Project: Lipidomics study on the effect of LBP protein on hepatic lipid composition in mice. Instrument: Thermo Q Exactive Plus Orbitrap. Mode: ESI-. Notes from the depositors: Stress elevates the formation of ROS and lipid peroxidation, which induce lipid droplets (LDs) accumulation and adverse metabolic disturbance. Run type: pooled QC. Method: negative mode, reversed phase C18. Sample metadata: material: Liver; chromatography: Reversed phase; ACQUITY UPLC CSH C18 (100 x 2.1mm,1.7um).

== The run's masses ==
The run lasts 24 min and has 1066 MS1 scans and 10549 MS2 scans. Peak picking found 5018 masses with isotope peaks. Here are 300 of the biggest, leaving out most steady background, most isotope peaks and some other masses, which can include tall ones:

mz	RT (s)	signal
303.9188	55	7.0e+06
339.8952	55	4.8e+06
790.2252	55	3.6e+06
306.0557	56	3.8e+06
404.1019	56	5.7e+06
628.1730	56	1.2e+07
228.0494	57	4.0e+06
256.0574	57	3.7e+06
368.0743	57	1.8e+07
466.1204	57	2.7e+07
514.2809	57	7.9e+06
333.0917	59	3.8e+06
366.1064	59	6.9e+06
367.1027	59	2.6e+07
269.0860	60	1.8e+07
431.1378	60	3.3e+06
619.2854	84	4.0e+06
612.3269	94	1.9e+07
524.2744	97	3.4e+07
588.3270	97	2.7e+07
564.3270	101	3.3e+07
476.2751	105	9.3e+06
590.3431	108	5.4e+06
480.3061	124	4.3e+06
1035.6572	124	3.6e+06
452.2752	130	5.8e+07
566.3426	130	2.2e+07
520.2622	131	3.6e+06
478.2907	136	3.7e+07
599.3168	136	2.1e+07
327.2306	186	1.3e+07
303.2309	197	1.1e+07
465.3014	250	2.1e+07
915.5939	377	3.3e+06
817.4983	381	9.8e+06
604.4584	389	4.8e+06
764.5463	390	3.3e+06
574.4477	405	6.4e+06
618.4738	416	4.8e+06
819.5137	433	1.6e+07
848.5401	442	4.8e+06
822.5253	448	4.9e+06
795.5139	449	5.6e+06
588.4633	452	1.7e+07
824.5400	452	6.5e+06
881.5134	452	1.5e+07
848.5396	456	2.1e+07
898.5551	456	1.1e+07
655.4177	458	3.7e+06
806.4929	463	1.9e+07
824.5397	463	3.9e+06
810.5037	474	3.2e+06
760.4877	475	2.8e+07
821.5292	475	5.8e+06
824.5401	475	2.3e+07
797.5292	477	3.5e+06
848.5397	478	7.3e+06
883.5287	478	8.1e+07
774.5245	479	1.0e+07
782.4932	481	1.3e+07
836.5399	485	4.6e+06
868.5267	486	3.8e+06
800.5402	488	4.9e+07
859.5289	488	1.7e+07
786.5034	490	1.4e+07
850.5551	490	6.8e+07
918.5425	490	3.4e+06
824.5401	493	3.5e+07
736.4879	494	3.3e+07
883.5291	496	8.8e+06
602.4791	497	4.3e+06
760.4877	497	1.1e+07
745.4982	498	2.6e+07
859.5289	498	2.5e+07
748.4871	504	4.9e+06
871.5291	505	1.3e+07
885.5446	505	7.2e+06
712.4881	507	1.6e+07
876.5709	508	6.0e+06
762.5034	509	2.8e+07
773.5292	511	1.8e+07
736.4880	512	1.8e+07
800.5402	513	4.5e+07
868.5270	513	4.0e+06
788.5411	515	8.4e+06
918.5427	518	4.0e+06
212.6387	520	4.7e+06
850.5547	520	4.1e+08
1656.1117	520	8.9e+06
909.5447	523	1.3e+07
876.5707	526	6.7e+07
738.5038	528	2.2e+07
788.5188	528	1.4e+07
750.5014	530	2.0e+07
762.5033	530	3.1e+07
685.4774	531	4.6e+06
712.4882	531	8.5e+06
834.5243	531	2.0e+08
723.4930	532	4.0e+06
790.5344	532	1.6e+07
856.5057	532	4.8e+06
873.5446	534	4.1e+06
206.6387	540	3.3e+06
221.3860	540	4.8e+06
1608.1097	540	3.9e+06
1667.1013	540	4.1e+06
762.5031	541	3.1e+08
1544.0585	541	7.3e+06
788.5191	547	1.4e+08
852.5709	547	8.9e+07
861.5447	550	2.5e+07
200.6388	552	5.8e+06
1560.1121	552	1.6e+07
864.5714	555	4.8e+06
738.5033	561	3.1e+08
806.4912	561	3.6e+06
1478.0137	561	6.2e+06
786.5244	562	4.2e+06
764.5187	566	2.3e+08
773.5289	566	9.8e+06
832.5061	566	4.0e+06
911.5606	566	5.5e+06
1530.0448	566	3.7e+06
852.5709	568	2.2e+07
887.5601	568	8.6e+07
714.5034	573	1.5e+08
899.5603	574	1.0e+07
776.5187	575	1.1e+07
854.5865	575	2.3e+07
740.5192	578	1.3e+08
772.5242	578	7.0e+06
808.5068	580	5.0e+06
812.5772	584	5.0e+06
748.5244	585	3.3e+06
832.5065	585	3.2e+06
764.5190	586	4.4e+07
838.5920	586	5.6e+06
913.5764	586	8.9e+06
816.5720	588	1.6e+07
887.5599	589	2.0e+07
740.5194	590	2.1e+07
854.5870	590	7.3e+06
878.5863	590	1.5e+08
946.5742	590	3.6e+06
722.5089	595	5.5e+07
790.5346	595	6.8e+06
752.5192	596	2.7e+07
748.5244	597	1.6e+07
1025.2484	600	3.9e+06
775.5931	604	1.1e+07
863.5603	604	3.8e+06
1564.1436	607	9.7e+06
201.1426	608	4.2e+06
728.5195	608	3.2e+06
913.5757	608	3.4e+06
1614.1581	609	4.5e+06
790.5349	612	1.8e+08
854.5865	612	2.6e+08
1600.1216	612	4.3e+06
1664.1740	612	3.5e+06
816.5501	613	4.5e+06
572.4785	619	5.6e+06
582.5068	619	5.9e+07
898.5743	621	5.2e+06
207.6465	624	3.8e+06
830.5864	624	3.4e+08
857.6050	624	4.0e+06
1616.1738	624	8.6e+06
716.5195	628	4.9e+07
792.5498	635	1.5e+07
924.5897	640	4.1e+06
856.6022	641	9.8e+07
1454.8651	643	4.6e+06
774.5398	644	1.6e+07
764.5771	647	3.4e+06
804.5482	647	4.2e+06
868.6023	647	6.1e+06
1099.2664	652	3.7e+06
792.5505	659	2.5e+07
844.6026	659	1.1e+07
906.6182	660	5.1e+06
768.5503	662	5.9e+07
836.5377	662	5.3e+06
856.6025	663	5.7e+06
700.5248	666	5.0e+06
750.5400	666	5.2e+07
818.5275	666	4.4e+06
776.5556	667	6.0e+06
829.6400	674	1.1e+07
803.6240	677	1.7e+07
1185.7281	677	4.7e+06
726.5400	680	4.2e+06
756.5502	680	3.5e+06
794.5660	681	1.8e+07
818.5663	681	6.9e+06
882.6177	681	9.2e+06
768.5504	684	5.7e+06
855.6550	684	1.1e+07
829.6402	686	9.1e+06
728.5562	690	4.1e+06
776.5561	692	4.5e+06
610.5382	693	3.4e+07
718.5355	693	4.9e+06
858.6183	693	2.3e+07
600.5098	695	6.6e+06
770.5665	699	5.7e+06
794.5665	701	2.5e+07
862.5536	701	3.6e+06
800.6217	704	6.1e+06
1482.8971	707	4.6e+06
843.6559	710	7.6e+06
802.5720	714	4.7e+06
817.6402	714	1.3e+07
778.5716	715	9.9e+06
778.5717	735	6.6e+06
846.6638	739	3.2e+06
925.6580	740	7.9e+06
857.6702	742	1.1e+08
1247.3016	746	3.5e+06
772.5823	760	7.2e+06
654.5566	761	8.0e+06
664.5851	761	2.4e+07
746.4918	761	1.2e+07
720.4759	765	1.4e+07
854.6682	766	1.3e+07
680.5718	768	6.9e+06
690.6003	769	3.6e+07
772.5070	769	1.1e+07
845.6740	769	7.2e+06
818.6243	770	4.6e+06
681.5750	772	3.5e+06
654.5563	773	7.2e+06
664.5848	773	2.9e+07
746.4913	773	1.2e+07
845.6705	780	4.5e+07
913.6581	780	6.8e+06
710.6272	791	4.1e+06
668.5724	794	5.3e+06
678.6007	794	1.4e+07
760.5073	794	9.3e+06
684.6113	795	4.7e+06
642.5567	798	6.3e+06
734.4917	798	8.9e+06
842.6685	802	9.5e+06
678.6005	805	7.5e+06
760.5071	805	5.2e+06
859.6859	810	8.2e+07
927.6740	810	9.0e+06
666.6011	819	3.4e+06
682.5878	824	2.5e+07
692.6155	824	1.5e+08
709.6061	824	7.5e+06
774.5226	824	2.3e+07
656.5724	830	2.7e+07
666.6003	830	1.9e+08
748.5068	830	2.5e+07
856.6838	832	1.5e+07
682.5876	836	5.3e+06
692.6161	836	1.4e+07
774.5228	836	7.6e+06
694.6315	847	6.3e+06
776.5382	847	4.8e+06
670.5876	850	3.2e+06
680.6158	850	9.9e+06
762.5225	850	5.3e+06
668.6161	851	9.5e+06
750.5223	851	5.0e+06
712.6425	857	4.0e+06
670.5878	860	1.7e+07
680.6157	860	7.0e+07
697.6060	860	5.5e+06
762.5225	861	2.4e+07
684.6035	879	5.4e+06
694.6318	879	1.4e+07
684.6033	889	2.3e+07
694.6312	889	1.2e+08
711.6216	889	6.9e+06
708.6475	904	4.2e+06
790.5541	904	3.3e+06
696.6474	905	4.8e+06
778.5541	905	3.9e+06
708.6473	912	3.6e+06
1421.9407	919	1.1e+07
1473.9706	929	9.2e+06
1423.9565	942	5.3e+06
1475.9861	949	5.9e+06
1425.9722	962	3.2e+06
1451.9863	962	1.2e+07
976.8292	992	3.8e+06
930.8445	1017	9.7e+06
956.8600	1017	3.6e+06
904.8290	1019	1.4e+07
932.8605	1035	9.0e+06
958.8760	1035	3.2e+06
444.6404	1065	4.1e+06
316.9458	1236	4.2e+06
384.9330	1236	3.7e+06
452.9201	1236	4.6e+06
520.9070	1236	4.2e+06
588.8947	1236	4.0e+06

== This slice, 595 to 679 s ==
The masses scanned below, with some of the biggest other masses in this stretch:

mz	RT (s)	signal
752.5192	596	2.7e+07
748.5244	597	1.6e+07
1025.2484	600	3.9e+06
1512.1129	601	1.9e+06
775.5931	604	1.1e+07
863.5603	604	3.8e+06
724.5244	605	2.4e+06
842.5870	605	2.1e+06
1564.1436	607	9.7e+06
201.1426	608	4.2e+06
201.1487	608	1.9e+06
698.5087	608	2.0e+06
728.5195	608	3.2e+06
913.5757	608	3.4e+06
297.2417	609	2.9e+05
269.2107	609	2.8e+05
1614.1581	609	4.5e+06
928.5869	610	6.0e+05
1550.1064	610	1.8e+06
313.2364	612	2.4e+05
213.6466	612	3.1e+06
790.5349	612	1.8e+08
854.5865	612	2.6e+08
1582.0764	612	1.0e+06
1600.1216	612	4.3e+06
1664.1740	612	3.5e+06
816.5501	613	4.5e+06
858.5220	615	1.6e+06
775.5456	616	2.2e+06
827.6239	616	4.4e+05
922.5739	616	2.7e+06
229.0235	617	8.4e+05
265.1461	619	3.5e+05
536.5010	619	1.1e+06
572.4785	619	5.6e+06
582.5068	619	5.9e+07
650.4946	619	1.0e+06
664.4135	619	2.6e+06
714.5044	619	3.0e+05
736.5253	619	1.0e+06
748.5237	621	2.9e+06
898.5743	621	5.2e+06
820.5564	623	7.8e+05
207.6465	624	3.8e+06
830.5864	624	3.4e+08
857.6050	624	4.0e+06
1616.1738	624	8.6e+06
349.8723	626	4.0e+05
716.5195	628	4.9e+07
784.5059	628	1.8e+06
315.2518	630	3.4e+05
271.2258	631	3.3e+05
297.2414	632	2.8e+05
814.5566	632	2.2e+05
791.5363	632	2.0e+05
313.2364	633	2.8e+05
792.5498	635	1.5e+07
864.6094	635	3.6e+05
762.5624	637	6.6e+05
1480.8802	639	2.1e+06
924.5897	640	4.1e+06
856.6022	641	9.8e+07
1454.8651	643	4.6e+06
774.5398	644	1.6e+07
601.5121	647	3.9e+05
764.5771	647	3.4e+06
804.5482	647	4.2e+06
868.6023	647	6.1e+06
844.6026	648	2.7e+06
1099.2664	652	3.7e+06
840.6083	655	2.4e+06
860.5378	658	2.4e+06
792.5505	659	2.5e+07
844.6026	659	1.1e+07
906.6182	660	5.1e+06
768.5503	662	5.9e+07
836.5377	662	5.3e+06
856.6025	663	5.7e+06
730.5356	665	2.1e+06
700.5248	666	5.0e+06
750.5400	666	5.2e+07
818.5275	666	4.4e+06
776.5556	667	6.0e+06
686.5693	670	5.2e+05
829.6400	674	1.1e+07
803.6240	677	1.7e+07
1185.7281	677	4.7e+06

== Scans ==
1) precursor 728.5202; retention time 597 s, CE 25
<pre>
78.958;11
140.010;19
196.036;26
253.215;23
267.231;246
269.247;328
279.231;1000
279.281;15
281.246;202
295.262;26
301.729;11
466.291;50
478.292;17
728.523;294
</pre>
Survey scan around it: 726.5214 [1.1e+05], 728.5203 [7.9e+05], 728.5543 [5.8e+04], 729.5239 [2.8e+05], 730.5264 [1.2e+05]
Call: Assigned product ions: 279.231 C18H31O2-, 269.247 C17H33O2-, 267.231 C17H31O2-. [M-H]- of PE 35:2, C40H76NO8P (rule-based lipid annotation).

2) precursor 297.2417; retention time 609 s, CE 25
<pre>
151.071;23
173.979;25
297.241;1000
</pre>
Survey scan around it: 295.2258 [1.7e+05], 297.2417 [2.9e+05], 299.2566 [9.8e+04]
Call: Composition C18H33O3-; not identified further. This scan alone may not settle the call.

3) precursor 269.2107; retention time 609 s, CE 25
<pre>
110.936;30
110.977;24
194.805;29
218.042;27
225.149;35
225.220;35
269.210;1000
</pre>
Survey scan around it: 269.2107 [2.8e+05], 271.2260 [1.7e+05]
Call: Ion formula probably C16H29O3-.

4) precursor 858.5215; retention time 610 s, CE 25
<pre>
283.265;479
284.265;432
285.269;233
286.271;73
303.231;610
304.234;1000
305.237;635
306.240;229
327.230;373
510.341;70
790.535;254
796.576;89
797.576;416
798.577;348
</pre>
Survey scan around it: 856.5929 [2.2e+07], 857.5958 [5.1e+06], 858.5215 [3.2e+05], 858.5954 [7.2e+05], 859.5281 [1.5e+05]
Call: Composition C46H78NNaO10P-; not identified further. Another ion of the same compound would help confirm this. The spectrum may be mixed.

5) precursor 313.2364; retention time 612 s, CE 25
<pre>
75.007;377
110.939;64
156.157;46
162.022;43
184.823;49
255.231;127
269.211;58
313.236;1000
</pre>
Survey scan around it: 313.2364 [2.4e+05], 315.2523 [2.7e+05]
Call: Assigned product ions: 269.211 C16H29O3-, 255.231 C16H31O2-. Ion formula probably C18H33O4-.

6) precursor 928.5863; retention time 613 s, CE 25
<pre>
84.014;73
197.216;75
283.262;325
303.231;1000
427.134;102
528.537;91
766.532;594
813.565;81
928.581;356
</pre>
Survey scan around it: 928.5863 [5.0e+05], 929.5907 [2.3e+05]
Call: Assigned product ions: 766.532 C43H77NO8P-, 303.231 C20H31O2-. [M-H]- of C49H88NO13P; a weak lead is CCCCCC=CCC=CCC=CCC=CCCCC(=O)OC(COC(=O)CCCCCCCCCCCCCCCCC)COP(=O)(O)OCCNCC1(O)OCC(O)C(O)C1O or something close to it. Likely class: Glycerophospholipids.

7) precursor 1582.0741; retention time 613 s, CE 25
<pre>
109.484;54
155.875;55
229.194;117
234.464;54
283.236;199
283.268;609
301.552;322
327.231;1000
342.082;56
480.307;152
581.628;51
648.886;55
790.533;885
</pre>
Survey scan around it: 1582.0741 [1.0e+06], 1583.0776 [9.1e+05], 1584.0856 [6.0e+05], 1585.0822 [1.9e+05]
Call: Composition C90H155N2O16P2-; not identified further. Another ion of the same compound would help confirm this. Some main peaks are unassigned, so the spectrum may be mixed.

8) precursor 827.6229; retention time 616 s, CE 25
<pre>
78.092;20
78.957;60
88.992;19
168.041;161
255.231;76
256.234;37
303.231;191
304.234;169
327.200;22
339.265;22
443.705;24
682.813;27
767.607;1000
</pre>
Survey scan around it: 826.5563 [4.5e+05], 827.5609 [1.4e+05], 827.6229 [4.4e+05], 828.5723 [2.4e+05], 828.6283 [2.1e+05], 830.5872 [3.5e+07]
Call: Composition C46H88N2O8P-; not identified further.

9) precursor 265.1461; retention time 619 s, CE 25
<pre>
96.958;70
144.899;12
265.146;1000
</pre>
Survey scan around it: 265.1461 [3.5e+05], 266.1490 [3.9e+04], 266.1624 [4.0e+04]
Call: Likely Dodecyl sulfate, CCCCCCCCCCCCOS(=O)(=O)O or a close isomer (C12H26O4S, [M-H]-). Likely class: Organic sulfuric acids and derivatives. This scan alone may not settle the call.

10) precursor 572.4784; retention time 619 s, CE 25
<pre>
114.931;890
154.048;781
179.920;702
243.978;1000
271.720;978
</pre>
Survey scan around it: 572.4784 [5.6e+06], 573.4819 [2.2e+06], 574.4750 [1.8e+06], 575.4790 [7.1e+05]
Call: Composition C34H67ClNO3-; not identified further. Another ion of the same compound would help confirm this. Some main peaks are unassigned, so the spectrum may be mixed.

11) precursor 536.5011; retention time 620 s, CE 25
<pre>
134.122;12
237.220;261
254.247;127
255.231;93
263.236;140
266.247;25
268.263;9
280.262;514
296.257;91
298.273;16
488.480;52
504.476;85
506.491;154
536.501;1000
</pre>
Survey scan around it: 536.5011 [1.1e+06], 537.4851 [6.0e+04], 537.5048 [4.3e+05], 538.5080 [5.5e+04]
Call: Appears at about the same time as scan 10, and the two masses fit one molecule, C34H67NO3, as [M+Cl]- there and [M-H]- here. The precursor loses CH2O (formaldehyde) to 506.491. Lipid Cer 34:1;O2 (C34H67NO3, [M-H]-), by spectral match. Sum composition; the individual chains are not resolved. Compound class: ceramide.

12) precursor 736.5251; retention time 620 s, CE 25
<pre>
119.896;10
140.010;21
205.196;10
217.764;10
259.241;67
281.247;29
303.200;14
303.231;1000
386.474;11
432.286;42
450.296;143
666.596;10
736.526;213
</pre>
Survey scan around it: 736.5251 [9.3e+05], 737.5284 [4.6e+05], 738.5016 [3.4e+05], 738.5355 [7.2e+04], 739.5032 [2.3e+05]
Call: Peaks explained: 450.296 C22H45NO6P-, 432.286 C22H43NO5P-, 303.231 C20H31O2-, 259.241 C19H31-. Ion formula probably C42H75NO7P-.

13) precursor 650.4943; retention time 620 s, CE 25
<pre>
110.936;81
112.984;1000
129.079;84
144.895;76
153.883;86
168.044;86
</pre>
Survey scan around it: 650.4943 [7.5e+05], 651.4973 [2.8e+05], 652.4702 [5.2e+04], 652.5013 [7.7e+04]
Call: Appears at about the same time as scan 11, and together they fit one molecule, C34H67NO3, as [M-H]- there and [M+CF3COO]- here. A weak lead: Cer 34:1;O2, C34H67NO3, [M+CF3COO]-. Another ion of the same compound would help confirm this.

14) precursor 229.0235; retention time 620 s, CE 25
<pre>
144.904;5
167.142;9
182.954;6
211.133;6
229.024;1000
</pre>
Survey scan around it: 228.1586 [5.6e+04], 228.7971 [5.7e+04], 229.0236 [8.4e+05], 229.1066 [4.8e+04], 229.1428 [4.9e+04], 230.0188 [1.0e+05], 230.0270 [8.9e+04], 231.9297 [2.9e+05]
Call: Likely inorganic or metal-containing ion. This scan alone may not settle the call.

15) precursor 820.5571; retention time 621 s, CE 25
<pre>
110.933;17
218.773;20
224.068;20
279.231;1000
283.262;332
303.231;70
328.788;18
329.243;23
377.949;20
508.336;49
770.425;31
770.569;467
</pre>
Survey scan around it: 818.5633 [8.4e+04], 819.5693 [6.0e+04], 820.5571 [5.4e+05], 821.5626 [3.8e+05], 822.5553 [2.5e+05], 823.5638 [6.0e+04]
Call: Assigned product ions: 508.336 C25H51NO7P-, 303.231 C20H31O2-, 283.262 C18H35O2-, 279.231 C18H31O2-. A weak lead: PC 36:2, C44H84NO8P, [M+Cl]-.

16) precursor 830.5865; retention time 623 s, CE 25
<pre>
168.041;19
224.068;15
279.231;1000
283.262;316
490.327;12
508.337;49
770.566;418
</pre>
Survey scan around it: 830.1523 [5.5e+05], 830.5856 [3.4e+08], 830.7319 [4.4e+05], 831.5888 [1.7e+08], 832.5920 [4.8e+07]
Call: Elutes with scan 15, and the two masses fit one molecule, C44H84NO8P, as [M+Cl]- there and [M+HCOO]- here. [M+HCOO]- of PC 18:0_18:2, C44H84NO8P (rule-based lipid annotation).

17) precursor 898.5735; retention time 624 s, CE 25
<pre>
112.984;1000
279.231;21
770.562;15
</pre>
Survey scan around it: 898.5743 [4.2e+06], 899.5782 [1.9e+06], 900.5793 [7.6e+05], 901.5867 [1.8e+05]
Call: Comes out with scan 15, and the two masses fit one molecule, C44H84NO8P, as [M+Cl]- there and [M+CF3COO]- here. Going by this scan only: Composition C48H85NO12P-; not identified further. This scan alone may not settle the call. Some main peaks are unassigned, so the spectrum may be mixed.

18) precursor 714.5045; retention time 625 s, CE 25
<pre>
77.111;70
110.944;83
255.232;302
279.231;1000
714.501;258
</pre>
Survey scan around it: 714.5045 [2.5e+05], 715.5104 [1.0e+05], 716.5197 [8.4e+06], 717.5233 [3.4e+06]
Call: Probably PE 34:2, C39H74NO8P, as [M-H]-.

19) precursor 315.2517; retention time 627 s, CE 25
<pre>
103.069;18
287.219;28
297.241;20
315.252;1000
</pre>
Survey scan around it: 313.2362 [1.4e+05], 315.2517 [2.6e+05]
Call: C18H35O4-; most likely C18H36O4 as [M-H]-. No structure assigned.

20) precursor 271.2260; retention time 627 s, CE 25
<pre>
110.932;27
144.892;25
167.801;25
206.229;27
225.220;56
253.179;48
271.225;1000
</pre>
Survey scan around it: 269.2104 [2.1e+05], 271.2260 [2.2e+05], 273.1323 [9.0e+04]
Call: Composition C16H31O3-; not identified further.

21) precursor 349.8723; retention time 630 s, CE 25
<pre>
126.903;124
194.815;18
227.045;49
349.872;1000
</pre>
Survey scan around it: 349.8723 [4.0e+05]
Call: Likely inorganic or metal-containing ion. This scan alone may not settle the call.

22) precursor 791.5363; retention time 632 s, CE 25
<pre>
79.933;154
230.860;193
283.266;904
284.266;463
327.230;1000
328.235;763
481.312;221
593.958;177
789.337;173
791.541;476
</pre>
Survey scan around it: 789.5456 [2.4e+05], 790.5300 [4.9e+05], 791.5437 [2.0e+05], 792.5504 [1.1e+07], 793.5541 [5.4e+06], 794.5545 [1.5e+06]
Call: Ion formula probably C45H77NO8P-. What was isolated is the M+1 isotope of that ion.

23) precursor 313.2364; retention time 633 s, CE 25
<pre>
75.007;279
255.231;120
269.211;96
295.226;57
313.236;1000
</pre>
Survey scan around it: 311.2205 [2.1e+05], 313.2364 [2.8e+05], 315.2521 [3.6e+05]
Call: Assigned product ions: 295.226 C18H31O3-, 269.211 C16H29O3-, 255.231 C16H31O2-. Ion formula probably C18H33O4-.

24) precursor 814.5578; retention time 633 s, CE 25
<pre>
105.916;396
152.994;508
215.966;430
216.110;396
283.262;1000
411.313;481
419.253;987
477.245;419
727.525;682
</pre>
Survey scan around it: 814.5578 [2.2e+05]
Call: Assigned ions: 419.253 C21H40O6P-, 283.262 C18H35O2-. Probably PS 38:2, C44H82NO10P, as [M-H]-.

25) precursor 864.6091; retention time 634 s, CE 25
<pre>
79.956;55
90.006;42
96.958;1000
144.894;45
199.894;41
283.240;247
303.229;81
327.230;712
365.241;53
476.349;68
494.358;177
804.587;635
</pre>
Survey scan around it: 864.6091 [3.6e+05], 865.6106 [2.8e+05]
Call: Peaks explained: 804.587 C47H83NO7P-, 327.230 C22H31O2-. Composition C49H87NO9P-; not identified further. Likely class: Glycerophospholipids.

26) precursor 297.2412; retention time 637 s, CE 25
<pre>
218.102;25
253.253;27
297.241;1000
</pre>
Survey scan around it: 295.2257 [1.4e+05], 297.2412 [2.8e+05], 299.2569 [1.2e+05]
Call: Composition C18H33O3-; not identified further. This scan alone may not settle the call.

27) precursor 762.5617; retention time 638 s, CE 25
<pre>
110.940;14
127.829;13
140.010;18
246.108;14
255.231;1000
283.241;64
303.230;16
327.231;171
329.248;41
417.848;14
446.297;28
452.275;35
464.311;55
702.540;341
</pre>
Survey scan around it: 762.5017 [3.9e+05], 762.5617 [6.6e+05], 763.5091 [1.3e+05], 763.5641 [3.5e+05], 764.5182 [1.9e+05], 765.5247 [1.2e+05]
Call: Peaks explained: 702.540 C39H77NO7P-, 327.231 C22H31O2-, 255.231 C16H31O2-. C41H81NO9P-; most likely C40H80NO7P as [M+HCOO]-. No structure assigned. Likely class: Glycerophospholipids.

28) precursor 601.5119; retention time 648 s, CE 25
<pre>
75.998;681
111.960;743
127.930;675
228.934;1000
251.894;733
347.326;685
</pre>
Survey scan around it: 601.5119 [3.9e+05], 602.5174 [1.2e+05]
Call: Likely inorganic or metal-containing ion.

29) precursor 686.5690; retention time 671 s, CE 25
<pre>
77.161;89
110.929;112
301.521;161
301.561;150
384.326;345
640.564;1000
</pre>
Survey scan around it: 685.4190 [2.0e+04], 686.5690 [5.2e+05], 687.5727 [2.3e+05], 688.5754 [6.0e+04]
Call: Composition C43H76NO5-; not identified further. Likely class: Sphingolipids.

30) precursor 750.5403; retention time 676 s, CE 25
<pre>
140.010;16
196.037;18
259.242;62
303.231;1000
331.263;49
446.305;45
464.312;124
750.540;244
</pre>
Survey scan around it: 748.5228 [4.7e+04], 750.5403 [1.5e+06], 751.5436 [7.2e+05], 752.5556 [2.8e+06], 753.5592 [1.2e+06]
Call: Assigned ions: 464.312 C23H47NO6P-, 303.231 C20H31O2-. C43H77NO7P-; most likely C43H78NO7P as [M-H]-. No structure assigned. Likely class: Glycerophospholipids.

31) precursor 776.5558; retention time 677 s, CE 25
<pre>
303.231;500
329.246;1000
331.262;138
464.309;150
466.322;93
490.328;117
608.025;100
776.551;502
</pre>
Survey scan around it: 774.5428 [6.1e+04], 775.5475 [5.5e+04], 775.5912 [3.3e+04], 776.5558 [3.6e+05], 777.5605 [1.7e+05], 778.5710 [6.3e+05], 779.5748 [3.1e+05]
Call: Fragments: 331.262 C22H35O2-, 329.246 C22H33O2-, 303.231 C20H31O2-. C45H79NO7P-; most likely C45H80NO7P as [M-H]-. No structure assigned. Likely class: Glycerophospholipids.

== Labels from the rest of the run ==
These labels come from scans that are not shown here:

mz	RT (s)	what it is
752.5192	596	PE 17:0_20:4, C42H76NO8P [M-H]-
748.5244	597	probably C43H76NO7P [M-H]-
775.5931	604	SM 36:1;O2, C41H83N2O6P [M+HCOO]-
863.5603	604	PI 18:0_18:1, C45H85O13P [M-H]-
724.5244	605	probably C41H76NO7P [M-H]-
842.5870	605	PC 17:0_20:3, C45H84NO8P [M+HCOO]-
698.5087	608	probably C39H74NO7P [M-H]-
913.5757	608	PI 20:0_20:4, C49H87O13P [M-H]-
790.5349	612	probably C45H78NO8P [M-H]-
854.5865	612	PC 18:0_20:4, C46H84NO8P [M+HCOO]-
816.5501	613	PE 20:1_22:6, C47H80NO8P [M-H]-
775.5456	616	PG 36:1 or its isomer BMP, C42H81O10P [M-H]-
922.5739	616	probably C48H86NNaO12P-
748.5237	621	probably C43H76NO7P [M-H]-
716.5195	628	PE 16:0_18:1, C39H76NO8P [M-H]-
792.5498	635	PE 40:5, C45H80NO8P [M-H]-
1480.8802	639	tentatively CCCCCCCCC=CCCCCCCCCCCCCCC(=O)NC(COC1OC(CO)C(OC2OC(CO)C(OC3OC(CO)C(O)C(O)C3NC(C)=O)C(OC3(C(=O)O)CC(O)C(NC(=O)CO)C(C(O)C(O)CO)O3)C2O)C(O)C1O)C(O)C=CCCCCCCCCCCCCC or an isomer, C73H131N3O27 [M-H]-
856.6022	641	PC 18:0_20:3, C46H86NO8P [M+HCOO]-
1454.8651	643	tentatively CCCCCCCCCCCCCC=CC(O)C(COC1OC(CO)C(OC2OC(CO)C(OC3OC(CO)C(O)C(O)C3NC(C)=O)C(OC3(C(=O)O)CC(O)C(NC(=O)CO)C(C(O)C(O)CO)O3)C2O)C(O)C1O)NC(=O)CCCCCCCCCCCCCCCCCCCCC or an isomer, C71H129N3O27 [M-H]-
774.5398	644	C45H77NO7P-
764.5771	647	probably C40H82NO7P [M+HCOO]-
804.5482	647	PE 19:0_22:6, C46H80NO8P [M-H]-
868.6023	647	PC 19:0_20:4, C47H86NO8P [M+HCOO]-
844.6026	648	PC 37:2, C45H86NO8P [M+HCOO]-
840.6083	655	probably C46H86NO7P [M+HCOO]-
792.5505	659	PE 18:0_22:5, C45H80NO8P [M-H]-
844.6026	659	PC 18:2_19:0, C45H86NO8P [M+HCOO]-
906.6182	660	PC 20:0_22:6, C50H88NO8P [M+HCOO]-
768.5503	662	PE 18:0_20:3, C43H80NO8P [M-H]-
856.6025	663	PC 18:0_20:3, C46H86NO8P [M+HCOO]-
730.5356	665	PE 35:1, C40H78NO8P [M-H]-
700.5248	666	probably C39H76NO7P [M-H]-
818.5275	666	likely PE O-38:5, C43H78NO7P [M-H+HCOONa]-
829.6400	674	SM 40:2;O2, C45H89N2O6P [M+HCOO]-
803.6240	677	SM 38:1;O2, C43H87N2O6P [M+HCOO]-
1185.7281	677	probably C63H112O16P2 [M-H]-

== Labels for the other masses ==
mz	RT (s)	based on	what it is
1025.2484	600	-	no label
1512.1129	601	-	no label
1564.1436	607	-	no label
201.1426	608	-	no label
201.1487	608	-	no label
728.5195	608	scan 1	PE 35:2, C40H76NO8P [M-H]-
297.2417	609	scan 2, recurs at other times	probably C18H33O3- (perhaps background, or a peak's tail)
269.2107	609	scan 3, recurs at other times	tentatively C16H29O3- (perhaps background, or a peak's tail)
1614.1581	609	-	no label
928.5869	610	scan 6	tentatively CCCCCC=CCC=CCC=CCC=CCCCC(=O)OC(COC(=O)CCCCCCCCCCCCCCCCC)COP(=O)(O)OCCNCC1(O)OCC(O)C(O)C1O or an isomer, C49H88NO13P [M-H]-
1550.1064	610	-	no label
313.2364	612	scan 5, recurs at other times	tentatively C18H33O4- (perhaps background, or a peak's tail)
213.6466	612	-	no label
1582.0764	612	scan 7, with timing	probably [2M-H]- of the molecule that gives 790.5349 (C45H78NO8P)
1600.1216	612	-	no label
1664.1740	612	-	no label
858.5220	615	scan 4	probably C46H78NNaO10P- (the spectrum may be mixed)
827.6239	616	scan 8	probably C46H88N2O8P-
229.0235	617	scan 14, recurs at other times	probably an inorganic or metal-containing ion (perhaps background, or a peak's tail)
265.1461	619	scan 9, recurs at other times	likely Dodecyl sulfate or an isomer, C12H26O4S [M-H]-, usually a lab contaminant (perhaps background, or a peak's tail)
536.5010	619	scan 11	putatively Cer 34:1;O2, C34H67NO3 [M-H]-
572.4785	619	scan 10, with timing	probably [M+Cl]- of the molecule that gives 536.5010 (putatively Cer 34:1;O2)
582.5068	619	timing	probably [M+HCOO]- of the molecule that gives 536.5010 (putatively Cer 34:1;O2)
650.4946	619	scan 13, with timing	probably [M+CF3COO]- of the molecule that gives 536.5010 (putatively Cer 34:1;O2)
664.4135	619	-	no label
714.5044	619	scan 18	likely PE 34:2, C39H74NO8P [M-H]-
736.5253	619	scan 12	tentatively C42H75NO7P-
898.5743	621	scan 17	probably C48H85NO12P- (the spectrum may be mixed)
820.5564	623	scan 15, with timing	probably [M+Cl]- of the molecule that gives 830.5864 (PC 18:0_18:2)
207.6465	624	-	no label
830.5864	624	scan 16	PC 18:0_18:2, C44H84NO8P [M+HCOO]-
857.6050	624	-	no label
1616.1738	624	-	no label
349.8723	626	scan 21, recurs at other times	probably an inorganic or metal-containing ion (perhaps background, or a peak's tail)
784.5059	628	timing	probably [M-H+HCOONa]- of the molecule that gives 716.5195 (PE 16:0_18:1)
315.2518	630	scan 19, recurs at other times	probably C18H36O4 [M-H]- (perhaps background, or a peak's tail)
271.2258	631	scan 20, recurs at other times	probably C16H31O3- (perhaps background, or a peak's tail)
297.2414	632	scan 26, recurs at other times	probably C18H33O3- (perhaps background, or a peak's tail)
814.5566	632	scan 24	likely PS 38:2, C44H82NO10P [M-H]-
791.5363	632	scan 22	perhaps an isotope peak of C45H77NO8P-
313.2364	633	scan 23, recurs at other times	tentatively C18H33O4- (perhaps background, or a peak's tail)
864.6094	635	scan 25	C49H87NO9P-
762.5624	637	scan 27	probably C40H80NO7P [M+HCOO]-
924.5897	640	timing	probably [M+HCOO+HCOONa]- of the molecule that gives 856.6022 (PC 18:0_20:3)
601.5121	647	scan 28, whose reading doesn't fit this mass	no label
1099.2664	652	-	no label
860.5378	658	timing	probably [M-H+HCOONa]- of the molecule that gives 792.5505 (PE 18:0_22:5)
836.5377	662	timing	probably [M-H+HCOONa]- of the molecule that gives 768.5503 (PE 18:0_20:3)
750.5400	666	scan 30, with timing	probably [M-H]- of the molecule that gives 818.5275 (likely PE O-38:5)
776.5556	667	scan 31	probably C45H80NO7P [M-H]-
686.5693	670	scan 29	C43H76NO5-

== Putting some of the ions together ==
- At 612 s, 2 masses probably come from one molecule, C45H78NO8P: 790.5349 [M-H]- and 1582.0764 [2M-H]-.
- At 619 s, 4 masses probably come from one molecule, putatively Cer 34:1;O2 (C34H67NO3): 536.5010 [M-H]-, 582.5068 [M+HCOO]-, 572.4785 [M+Cl]- and 650.4946 [M+CF3COO]-.
- At 624 s, 2 masses probably come from one molecule, PC 18:0_18:2 (C44H84NO8P): 830.5864 [M+HCOO]- and 820.5564 [M+Cl]-.
- At 628 s, 2 masses probably come from one molecule, PE 16:0_18:1 (C39H76NO8P): 716.5195 [M-H]- and 784.5059 [M-H+HCOONa]-.
- At 641 s, 2 masses probably come from one molecule, PC 18:0_20:3 (C46H86NO8P): 856.6022 [M+HCOO]- and 924.5897 [M+HCOO+HCOONa]-.
- At 659 s, 2 masses probably come from one molecule, PE 18:0_22:5 (C45H80NO8P): 792.5505 [M-H]- and 860.5378 [M-H+HCOONa]-.
- At 662 s, 2 masses probably come from one molecule, PE 18:0_20:3 (C43H80NO8P): 768.5503 [M-H]- and 836.5377 [M-H+HCOONa]-.
- At 666 s, 2 masses probably come from one molecule, likely PE O-38:5 (C43H78NO7P): 818.5275 [M-H+HCOONa]- and 750.5400 [M-H]-.